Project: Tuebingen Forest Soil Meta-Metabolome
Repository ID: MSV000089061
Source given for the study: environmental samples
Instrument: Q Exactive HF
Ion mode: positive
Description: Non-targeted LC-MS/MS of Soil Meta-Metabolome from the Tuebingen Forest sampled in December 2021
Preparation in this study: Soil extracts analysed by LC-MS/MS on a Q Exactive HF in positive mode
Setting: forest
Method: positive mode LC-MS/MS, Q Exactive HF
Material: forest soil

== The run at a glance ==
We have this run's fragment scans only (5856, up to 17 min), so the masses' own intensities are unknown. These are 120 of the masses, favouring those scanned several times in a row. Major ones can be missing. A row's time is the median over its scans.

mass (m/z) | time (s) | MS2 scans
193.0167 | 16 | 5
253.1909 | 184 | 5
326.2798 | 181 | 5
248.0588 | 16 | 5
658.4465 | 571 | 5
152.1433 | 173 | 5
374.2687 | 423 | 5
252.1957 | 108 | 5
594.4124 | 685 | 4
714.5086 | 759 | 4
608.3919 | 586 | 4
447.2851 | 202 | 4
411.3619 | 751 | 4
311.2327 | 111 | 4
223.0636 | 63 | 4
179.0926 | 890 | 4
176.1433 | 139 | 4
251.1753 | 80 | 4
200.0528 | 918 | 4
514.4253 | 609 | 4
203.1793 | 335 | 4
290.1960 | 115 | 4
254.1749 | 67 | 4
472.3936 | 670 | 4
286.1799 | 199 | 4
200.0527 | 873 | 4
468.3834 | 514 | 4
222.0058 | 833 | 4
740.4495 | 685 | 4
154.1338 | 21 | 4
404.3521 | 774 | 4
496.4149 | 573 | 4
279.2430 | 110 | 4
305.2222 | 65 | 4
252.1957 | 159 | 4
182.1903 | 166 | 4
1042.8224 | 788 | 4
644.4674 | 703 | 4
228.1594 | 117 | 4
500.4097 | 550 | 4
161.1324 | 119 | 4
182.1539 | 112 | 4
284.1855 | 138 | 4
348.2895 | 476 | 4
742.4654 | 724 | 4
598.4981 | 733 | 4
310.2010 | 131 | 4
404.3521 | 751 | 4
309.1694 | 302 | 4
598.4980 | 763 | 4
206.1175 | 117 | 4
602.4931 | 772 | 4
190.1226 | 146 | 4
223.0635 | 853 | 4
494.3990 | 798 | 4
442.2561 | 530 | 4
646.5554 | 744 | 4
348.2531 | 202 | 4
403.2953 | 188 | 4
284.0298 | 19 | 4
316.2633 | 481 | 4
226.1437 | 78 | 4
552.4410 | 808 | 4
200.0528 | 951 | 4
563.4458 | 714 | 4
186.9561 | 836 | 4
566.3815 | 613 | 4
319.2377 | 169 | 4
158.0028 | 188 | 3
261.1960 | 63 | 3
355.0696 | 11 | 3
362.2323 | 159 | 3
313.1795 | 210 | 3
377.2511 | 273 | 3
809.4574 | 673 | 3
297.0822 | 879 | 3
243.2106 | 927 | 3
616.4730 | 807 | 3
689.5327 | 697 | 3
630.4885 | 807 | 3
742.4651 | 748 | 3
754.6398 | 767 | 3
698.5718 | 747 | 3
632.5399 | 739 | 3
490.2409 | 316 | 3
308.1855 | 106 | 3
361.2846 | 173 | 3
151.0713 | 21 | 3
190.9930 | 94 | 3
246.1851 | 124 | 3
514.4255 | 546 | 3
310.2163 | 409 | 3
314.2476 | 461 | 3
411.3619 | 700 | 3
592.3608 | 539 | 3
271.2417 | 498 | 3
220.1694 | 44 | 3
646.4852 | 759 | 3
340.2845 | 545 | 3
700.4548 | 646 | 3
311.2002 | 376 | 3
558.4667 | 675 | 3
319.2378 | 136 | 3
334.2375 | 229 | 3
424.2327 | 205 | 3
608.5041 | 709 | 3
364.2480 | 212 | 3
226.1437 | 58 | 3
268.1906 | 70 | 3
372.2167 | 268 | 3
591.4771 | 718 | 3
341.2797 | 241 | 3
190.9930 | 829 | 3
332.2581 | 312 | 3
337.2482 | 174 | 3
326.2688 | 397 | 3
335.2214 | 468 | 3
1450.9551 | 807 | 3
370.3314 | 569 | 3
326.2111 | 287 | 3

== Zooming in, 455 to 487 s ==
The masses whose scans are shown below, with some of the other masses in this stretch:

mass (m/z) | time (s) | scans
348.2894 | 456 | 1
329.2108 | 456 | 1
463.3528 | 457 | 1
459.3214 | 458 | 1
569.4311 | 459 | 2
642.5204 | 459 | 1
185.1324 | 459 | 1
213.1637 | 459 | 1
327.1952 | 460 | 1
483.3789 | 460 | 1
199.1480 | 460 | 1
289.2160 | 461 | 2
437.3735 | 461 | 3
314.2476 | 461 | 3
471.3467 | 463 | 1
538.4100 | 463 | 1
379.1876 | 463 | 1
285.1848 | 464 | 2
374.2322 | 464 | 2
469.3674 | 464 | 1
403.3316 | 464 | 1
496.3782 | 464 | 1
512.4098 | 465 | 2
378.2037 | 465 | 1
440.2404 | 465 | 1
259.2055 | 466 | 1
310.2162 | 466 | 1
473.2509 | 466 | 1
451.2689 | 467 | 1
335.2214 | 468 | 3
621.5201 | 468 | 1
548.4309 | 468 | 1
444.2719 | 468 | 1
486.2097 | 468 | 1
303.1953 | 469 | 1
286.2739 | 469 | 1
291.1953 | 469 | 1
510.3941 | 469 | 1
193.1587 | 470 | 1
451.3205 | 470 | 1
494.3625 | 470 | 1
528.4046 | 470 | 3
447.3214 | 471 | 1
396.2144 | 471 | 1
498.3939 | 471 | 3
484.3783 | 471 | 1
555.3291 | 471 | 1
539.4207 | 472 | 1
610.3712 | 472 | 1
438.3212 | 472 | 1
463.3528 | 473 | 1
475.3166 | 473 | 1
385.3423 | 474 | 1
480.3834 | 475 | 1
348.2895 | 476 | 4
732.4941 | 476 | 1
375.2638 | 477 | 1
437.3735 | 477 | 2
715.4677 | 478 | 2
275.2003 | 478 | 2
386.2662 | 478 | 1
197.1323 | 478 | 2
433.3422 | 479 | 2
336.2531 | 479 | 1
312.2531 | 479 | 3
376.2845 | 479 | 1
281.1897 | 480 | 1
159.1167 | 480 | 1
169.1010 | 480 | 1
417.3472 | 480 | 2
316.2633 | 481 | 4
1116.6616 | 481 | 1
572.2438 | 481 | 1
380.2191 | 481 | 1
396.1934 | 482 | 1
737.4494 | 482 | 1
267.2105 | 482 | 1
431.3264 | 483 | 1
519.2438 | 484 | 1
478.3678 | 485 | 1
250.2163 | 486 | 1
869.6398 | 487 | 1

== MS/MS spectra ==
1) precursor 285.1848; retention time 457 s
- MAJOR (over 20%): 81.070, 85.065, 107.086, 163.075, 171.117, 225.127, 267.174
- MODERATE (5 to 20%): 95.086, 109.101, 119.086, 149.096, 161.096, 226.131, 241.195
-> Composition C19H25O2+; not identified further.
Peak assignments:
- 81.070 C6H9+
- 85.065 C5H9O+
- 95.086 C7H11+
- 107.086 C8H11+
- 109.101 C8H13+
- 119.086 C9H11+
- 149.096 C10H13O+
- 161.096 C11H13O+
- 163.075 C10H11O2+
- 225.127 C16H17O+ (loss of C3H8O)
- 241.195 C18H25+ (loss of CO2)
- 267.174 C19H23O+ (loss of H2O)

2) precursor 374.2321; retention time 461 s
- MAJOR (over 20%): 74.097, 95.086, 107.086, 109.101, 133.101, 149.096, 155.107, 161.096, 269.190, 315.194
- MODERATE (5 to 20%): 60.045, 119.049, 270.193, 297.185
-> Composition C22H32NO4+; not identified further.
Peak assignments:
- 60.045 C2H6NO+
- 74.097 C4H12N+
- 95.086 C7H11+
- 107.086 C8H11+
- 109.101 C8H13+
- 119.049 C8H7O+
- 149.096 C10H13O+
- 155.107 C9H15O2+
- 161.096 C11H13O+
- 269.190 C19H25O+
- 297.185 C20H25O2+ (loss of C2H7NO2)

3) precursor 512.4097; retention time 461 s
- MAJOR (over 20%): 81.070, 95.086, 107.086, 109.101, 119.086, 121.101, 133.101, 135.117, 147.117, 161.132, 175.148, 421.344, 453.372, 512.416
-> Ion C33H54NO3+, likely [M+H]+ of C33H53NO3; structure open.
Peak assignments:
- 81.070 C6H9+
- 95.086 C7H11+
- 107.086 C8H11+
- 109.101 C8H13+
- 119.086 C9H11+
- 175.148 C13H19+
- 453.372 C31H49O2+ (loss of C2H5NO)
- 512.416 C33H54NO3+ (precursor)

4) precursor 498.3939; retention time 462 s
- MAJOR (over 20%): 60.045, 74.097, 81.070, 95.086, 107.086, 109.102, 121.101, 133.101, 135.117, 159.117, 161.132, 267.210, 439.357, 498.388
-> By mass alone: 109.102 C8H13+, 107.086 C8H11+, 95.086 C7H11+, 81.070 C6H9+.

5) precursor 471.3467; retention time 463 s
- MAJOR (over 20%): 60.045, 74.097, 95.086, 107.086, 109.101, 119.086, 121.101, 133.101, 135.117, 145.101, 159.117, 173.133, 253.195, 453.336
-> Ion C30H47O4+, likely [M+H]+ of C30H46O4; structure open. Class: Prenol lipids.
Peak assignments:
- 95.086 C7H11+
- 107.086 C8H11+
- 109.101 C8H13+
- 119.086 C9H11+
- 253.195 C19H25+
- 453.336 C30H45O3+ (loss of H2O)

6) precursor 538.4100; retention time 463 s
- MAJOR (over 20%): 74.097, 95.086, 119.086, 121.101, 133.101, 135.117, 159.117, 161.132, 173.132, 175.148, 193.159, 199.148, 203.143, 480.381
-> Best ion formula, uncertain: C31H56NO6+.
Peak assignments:
- 74.097 C4H12N+
- 95.086 C7H11+
- 119.086 C9H11+
- 175.148 C13H19+
- 193.159 C13H21O+
- 199.148 C15H19+
- 203.143 C14H19O+
- 480.381 C29H52O5+•

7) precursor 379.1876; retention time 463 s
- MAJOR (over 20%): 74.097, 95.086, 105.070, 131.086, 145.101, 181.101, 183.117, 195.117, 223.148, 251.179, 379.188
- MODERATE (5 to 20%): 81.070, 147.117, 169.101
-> By mass alone: 169.101 C13H13+, 105.070 C8H9+, 95.086 C7H11+.

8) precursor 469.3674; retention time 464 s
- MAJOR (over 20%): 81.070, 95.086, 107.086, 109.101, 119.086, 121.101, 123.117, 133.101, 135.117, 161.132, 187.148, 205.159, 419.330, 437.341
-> Composition C31H49O3+; not identified further.
Peak assignments:
- 81.070 C6H9+
- 95.086 C7H11+
- 107.086 C8H11+
- 109.101 C8H13+
- 119.086 C9H11+
- 187.148 C14H19+
- 205.159 C14H21O+
- 419.330 C30H43O+
- 437.341 C30H45O2+ (loss of CH4O)

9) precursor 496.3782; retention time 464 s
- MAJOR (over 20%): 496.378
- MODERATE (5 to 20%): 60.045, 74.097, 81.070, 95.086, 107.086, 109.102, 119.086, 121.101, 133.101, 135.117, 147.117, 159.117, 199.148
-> Composition C32H50NO3+; not identified further. Class: Prenol lipids.
Peak assignments:
- 60.045 C2H6NO+
- 74.097 C4H12N+
- 81.070 C6H9+
- 95.086 C7H11+
- 107.086 C8H11+
- 109.102 C8H13+
- 119.086 C9H11+
- 199.148 C15H19+
- 496.378 C32H50NO3+ (precursor)

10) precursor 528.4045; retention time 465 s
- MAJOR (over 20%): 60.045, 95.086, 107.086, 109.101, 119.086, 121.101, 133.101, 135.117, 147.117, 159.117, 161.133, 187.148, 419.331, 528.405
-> Best ion formula, uncertain: C33H54NO4+.
Peak assignments:
- 60.045 C2H6NO+
- 95.086 C7H11+
- 107.086 C8H11+
- 109.101 C8H13+
- 119.086 C9H11+
- 187.148 C14H19+
- 419.331 C30H43O+
- 528.405 C33H54NO4+ (precursor)

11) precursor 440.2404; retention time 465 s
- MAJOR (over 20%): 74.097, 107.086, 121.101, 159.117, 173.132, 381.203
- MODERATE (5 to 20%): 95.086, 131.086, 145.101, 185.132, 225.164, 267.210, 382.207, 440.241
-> By mass alone: 107.086 C8H11+, 95.086 C7H11+.

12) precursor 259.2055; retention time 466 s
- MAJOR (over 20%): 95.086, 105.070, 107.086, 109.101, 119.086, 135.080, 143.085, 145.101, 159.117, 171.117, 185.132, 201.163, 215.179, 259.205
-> Composition C18H27O+; not identified further.
Peak assignments:
- 95.086 C7H11+
- 105.070 C8H9+
- 107.086 C8H11+
- 109.101 C8H13+
- 119.086 C9H11+
- 135.080 C9H11O+
- 143.085 C11H11+
- 201.163 C15H21+ (loss of C3H6O)
- 215.179 C16H23+ (loss of C2H4O)
- 259.205 C18H27O+ (precursor)

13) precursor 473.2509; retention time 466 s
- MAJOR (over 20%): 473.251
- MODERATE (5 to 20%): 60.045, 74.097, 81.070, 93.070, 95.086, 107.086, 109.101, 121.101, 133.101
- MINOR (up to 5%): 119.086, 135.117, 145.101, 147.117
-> By mass alone: 119.086 C9H11+, 109.101 C8H13+, 107.086 C8H11+, 95.086 C7H11+, 93.070 C7H9+, 81.070 C6H9+.

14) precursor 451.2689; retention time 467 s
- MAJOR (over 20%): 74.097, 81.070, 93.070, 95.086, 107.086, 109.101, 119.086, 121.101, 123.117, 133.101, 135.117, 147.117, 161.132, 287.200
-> Best ion formula, uncertain: C25H39O7+. This ion alone may not settle the call.
Peak assignments:
- 81.070 C6H9+
- 93.070 C7H9+
- 95.086 C7H11+
- 107.086 C8H11+
- 109.101 C8H13+
- 119.086 C9H11+
- 287.200 C19H27O2+

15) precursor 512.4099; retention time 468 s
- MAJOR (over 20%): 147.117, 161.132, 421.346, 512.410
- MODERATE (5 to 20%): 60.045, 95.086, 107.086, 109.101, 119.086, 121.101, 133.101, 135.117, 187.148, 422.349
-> Best ion formula, uncertain: C33H54NO3+.
Peak assignments:
- 60.045 C2H6NO+
- 95.086 C7H11+
- 107.086 C8H11+
- 109.101 C8H13+
- 119.086 C9H11+
- 187.148 C14H19+
- 421.346 C30H45O+ (loss of C3H9NO2)
- 512.410 C33H54NO3+ (precursor)

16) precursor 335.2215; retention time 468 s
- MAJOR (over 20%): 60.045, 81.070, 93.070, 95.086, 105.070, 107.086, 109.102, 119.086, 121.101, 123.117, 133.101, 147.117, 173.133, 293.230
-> Ion C20H31O4+, likely [M+H]+ of C20H30O4; structure open.
Chance of each structure for C20H30O4 [M+H]+:
- 5% CC1(C(=O)O)CCCC2(C)C3CCC4CC3(CCC12)CC4C(=O)O
- 5% 9,13-Epidioxy-8(14)-abieten-18-oic acid, CC(C)C12C=C3CCC4C(C)(C(=O)O)CCCC4(C)C3(CC1)OO2
- 90% other
Peak assignments:
- 81.070 C6H9+
- 93.070 C7H9+
- 95.086 C7H11+
- 105.070 C8H9+
- 107.086 C8H11+
- 109.102 C8H13+
- 119.086 C9H11+

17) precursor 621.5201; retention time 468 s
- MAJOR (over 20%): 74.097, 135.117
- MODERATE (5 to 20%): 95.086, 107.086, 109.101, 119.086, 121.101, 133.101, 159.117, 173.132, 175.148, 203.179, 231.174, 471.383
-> By mass alone: 119.086 C9H11+, 109.101 C8H13+, 107.086 C8H11+, 95.086 C7H11+.

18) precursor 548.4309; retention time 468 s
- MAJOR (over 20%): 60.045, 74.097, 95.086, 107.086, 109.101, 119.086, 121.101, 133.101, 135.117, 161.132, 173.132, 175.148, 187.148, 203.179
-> Composition C33H58NO5+; not identified further.
Peak assignments:
- 95.086 C7H11+
- 107.086 C8H11+
- 109.101 C8H13+
- 119.086 C9H11+
- 175.148 C13H19+
- 187.148 C14H19+
- 203.179 C15H23+

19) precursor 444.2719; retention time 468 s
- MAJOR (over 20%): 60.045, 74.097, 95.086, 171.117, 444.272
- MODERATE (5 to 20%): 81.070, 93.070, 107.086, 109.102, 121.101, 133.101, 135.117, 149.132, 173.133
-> Composition C24H39NNaO5+; not identified further. This ion alone may not settle the call.
Peak assignments:
- 60.045 C2H6NO+
- 74.097 C4H12N+
- 81.070 C6H9+
- 93.070 C7H9+
- 95.086 C7H11+
- 107.086 C8H11+
- 109.102 C8H13+
- 444.272 C24H39NNaO5+ (precursor)

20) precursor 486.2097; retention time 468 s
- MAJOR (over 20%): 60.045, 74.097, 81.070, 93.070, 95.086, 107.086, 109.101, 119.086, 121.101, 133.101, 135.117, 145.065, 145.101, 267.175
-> Best ion formula, uncertain: C24H33NNaO8+. This ion alone may not settle the call.
Peak assignments:
- 60.045 C2H6NO+
- 74.097 C4H12N+
- 81.070 C6H9+
- 93.070 C7H9+
- 95.086 C7H11+
- 107.086 C8H11+
- 109.101 C8H13+
- 119.086 C9H11+
- 145.065 C10H9O+
- 267.175 C19H23O+

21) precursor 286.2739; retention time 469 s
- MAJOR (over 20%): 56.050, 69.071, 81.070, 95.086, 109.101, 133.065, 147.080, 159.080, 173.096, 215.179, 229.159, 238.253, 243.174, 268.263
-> Ion C17H36NO2+, likely [M+H]+ of C17H35NO2; structure open.

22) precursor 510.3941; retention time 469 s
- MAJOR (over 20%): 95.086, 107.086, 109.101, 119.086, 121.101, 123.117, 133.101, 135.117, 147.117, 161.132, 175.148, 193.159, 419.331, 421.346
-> Best ion formula, uncertain: C33H52NO3+. This ion alone may not settle the call.
Peak assignments:
- 95.086 C7H11+
- 107.086 C8H11+
- 109.101 C8H13+
- 119.086 C9H11+
- 175.148 C13H19+
- 193.159 C13H21O+
- 419.331 C30H43O+ (loss of C3H9NO2)

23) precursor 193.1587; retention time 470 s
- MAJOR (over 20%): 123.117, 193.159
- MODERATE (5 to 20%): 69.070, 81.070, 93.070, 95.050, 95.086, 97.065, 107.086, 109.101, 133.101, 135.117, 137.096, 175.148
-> Composition C13H21O+; not identified further.
Peak assignments:
- 69.070 C5H9+
- 81.070 C6H9+
- 93.070 C7H9+
- 95.050 C6H7O+ (loss of C7H14)
- 95.086 C7H11+ (loss of C6H10O)
- 97.065 C6H9O+ (loss of C7H12)
- 107.086 C8H11+ (loss of C5H10O)
- 109.101 C8H13+ (loss of C5H8O)
- 137.096 C9H13O+ (loss of C4H8)
- 175.148 C13H19+ (loss of H2O)
- 193.159 C13H21O+ (precursor)

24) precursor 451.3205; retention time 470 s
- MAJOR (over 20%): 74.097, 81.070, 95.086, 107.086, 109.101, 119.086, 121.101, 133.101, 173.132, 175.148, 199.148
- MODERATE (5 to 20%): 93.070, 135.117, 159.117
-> Composition C30H43O3+; not identified further.
Peak assignments:
- 81.070 C6H9+
- 93.070 C7H9+
- 95.086 C7H11+
- 107.086 C8H11+
- 109.101 C8H13+
- 119.086 C9H11+
- 175.148 C13H19+
- 199.148 C15H19+

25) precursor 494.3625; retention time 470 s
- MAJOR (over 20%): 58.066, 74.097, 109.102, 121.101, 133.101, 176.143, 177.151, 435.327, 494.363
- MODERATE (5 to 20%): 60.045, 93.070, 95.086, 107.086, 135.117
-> Best ion formula, uncertain: C32H48NO3+.
Peak assignments:
- 58.066 C3H8N+
- 60.045 C2H6NO+
- 74.097 C4H12N+
- 93.070 C7H9+
- 95.086 C7H11+
- 107.086 C8H11+
- 109.102 C8H13+
- 176.143 C12H18N+
- 177.151 C12H19N+•
- 435.327 C30H43O2+ (loss of C2H5NO)
- 494.363 C32H48NO3+ (precursor)

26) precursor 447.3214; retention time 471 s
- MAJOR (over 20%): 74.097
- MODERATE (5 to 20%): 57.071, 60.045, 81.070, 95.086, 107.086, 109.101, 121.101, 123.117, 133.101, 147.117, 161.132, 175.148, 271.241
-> By mass alone: 109.101 C8H13+, 107.086 C8H11+, 95.086 C7H11+, 81.070 C6H9+.

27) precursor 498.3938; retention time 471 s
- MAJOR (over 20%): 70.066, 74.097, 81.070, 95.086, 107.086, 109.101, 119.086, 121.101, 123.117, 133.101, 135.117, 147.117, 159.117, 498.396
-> Best ion formula, uncertain: C32H52NO3+. Class: Prenol lipids.
Peak assignments:
- 70.066 C4H8N+
- 74.097 C4H12N+
- 81.070 C6H9+
- 95.086 C7H11+
- 107.086 C8H11+
- 109.101 C8H13+
- 119.086 C9H11+
- 498.396 C32H52NO3+ (precursor)

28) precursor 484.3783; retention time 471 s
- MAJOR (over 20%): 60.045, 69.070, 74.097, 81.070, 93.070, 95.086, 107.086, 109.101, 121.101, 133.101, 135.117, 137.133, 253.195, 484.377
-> Composition C31H50NO3+; not identified further.
Peak assignments:
- 60.045 C2H6NO+
- 69.070 C5H9+
- 74.097 C4H12N+
- 81.070 C6H9+
- 93.070 C7H9+
- 95.086 C7H11+
- 107.086 C8H11+
- 109.101 C8H13+
- 137.133 C10H17+
- 253.195 C19H25+
- 484.377 C31H50NO3+ (precursor)

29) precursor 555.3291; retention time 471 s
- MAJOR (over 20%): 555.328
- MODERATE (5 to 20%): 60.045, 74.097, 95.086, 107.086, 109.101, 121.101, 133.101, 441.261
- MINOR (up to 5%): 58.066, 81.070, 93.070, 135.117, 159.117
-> By mass alone: 109.101 C8H13+, 107.086 C8H11+, 95.086 C7H11+, 93.070 C7H9+, 81.070 C6H9+.

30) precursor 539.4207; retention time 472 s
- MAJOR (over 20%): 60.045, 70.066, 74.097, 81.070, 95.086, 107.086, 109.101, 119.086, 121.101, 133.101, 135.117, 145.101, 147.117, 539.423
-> Best ion formula, uncertain: C34H55N2O3+. This ion alone may not settle the call.
Peak assignments:
- 60.045 C2H6NO+
- 70.066 C4H8N+
- 74.097 C4H12N+
- 81.070 C6H9+
- 95.086 C7H11+
- 107.086 C8H11+
- 109.101 C8H13+
- 119.086 C9H11+
- 539.423 C34H55N2O3+ (precursor)

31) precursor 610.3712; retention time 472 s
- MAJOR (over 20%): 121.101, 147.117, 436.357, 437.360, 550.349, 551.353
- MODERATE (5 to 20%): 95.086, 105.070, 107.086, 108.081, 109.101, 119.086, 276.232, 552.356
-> By mass alone: 119.086 C9H11+, 109.101 C8H13+, 108.081 C7H10N+, 107.086 C8H11+, 105.070 C8H9+, 95.086 C7H11+.

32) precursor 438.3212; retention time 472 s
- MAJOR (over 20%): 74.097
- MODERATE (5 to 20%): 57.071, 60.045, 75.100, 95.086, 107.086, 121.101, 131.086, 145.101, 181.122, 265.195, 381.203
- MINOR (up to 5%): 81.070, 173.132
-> Composition C25H44NO5+; not identified further.
Peak assignments:
- 57.071 C4H9+
- 81.070 C6H9+
- 95.086 C7H11+
- 107.086 C8H11+
- 181.122 C11H17O2+

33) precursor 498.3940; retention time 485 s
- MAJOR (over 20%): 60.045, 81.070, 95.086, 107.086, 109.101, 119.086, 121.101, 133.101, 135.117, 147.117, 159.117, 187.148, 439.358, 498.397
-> Best ion formula, uncertain: C32H52NO3+. Class: Prenol lipids.
Peak assignments:
- 60.045 C2H6NO+
- 81.070 C6H9+
- 95.086 C7H11+
- 107.086 C8H11+
- 109.101 C8H13+
- 119.086 C9H11+
- 187.148 C14H19+
- 439.358 C30H47O2+ (loss of C2H5NO)
- 498.397 C32H52NO3+ (precursor)

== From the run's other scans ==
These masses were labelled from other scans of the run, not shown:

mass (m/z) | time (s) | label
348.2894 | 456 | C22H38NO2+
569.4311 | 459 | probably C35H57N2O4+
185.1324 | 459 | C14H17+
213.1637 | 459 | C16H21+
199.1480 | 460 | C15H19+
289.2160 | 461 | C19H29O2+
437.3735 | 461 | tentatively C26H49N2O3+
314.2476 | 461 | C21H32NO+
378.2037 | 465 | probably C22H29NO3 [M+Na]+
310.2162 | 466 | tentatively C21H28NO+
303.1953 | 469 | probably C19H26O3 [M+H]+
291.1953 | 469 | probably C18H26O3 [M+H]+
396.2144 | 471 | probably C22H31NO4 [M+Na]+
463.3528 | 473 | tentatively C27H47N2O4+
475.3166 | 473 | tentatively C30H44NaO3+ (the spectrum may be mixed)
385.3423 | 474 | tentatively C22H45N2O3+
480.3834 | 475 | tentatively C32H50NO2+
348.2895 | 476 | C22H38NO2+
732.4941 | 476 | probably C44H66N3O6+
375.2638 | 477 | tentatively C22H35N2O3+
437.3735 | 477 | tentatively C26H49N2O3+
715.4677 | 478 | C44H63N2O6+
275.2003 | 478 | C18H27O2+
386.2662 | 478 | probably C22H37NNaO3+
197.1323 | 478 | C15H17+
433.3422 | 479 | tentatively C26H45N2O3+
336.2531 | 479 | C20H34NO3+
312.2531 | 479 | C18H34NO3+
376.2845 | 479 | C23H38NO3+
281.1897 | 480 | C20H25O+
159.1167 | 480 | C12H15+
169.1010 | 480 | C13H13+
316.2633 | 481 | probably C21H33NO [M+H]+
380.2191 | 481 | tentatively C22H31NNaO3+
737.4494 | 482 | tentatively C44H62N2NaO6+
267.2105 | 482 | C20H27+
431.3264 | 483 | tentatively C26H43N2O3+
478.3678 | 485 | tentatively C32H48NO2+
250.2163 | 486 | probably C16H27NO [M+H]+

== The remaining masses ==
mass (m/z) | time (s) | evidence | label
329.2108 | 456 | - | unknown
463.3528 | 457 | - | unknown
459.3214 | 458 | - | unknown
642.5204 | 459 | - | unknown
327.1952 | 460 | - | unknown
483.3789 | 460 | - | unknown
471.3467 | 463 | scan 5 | probably C30H46O4 [M+H]+
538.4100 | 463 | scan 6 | tentatively C31H56NO6+
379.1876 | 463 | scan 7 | unknown
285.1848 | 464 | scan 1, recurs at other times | C19H25O2+ (perhaps background, or a peak's tail)
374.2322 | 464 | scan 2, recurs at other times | C22H32NO4+ (perhaps background, or a peak's tail)
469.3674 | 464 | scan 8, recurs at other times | C31H49O3+ (perhaps background, or a peak's tail)
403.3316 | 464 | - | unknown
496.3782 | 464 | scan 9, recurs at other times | C32H50NO3+ (perhaps background, or a peak's tail)
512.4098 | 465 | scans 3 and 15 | probably C33H53NO3 [M+H]+
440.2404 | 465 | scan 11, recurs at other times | unknown (perhaps background, or a peak's tail)
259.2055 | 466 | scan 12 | C18H27O+
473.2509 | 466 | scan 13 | unknown
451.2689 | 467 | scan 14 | tentatively C25H39O7+
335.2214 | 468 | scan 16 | probably C20H30O4 [M+H]+
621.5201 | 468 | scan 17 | unknown
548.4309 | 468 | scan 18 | C33H58NO5+
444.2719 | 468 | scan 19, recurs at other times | probably C24H39NNaO5+ (perhaps background, or a peak's tail)
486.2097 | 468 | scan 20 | tentatively C24H33NNaO8+
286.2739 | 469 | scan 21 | probably C17H35NO2 [M+H]+
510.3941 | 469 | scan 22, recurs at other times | tentatively C33H52NO3+ (perhaps background, or a peak's tail)
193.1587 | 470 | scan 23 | C13H21O+
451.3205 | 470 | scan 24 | C30H43O3+
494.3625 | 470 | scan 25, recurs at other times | tentatively C32H48NO3+ (perhaps background, or a peak's tail)
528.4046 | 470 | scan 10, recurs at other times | tentatively C33H54NO4+ (perhaps background, or a peak's tail)
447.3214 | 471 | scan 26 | unknown
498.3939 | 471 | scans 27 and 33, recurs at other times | tentatively C32H52NO3+ (perhaps background, or a peak's tail)
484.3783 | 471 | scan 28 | C31H50NO3+
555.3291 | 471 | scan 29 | unknown
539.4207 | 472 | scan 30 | tentatively C34H55N2O3+
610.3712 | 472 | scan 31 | unknown
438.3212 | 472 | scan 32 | C25H44NO5+
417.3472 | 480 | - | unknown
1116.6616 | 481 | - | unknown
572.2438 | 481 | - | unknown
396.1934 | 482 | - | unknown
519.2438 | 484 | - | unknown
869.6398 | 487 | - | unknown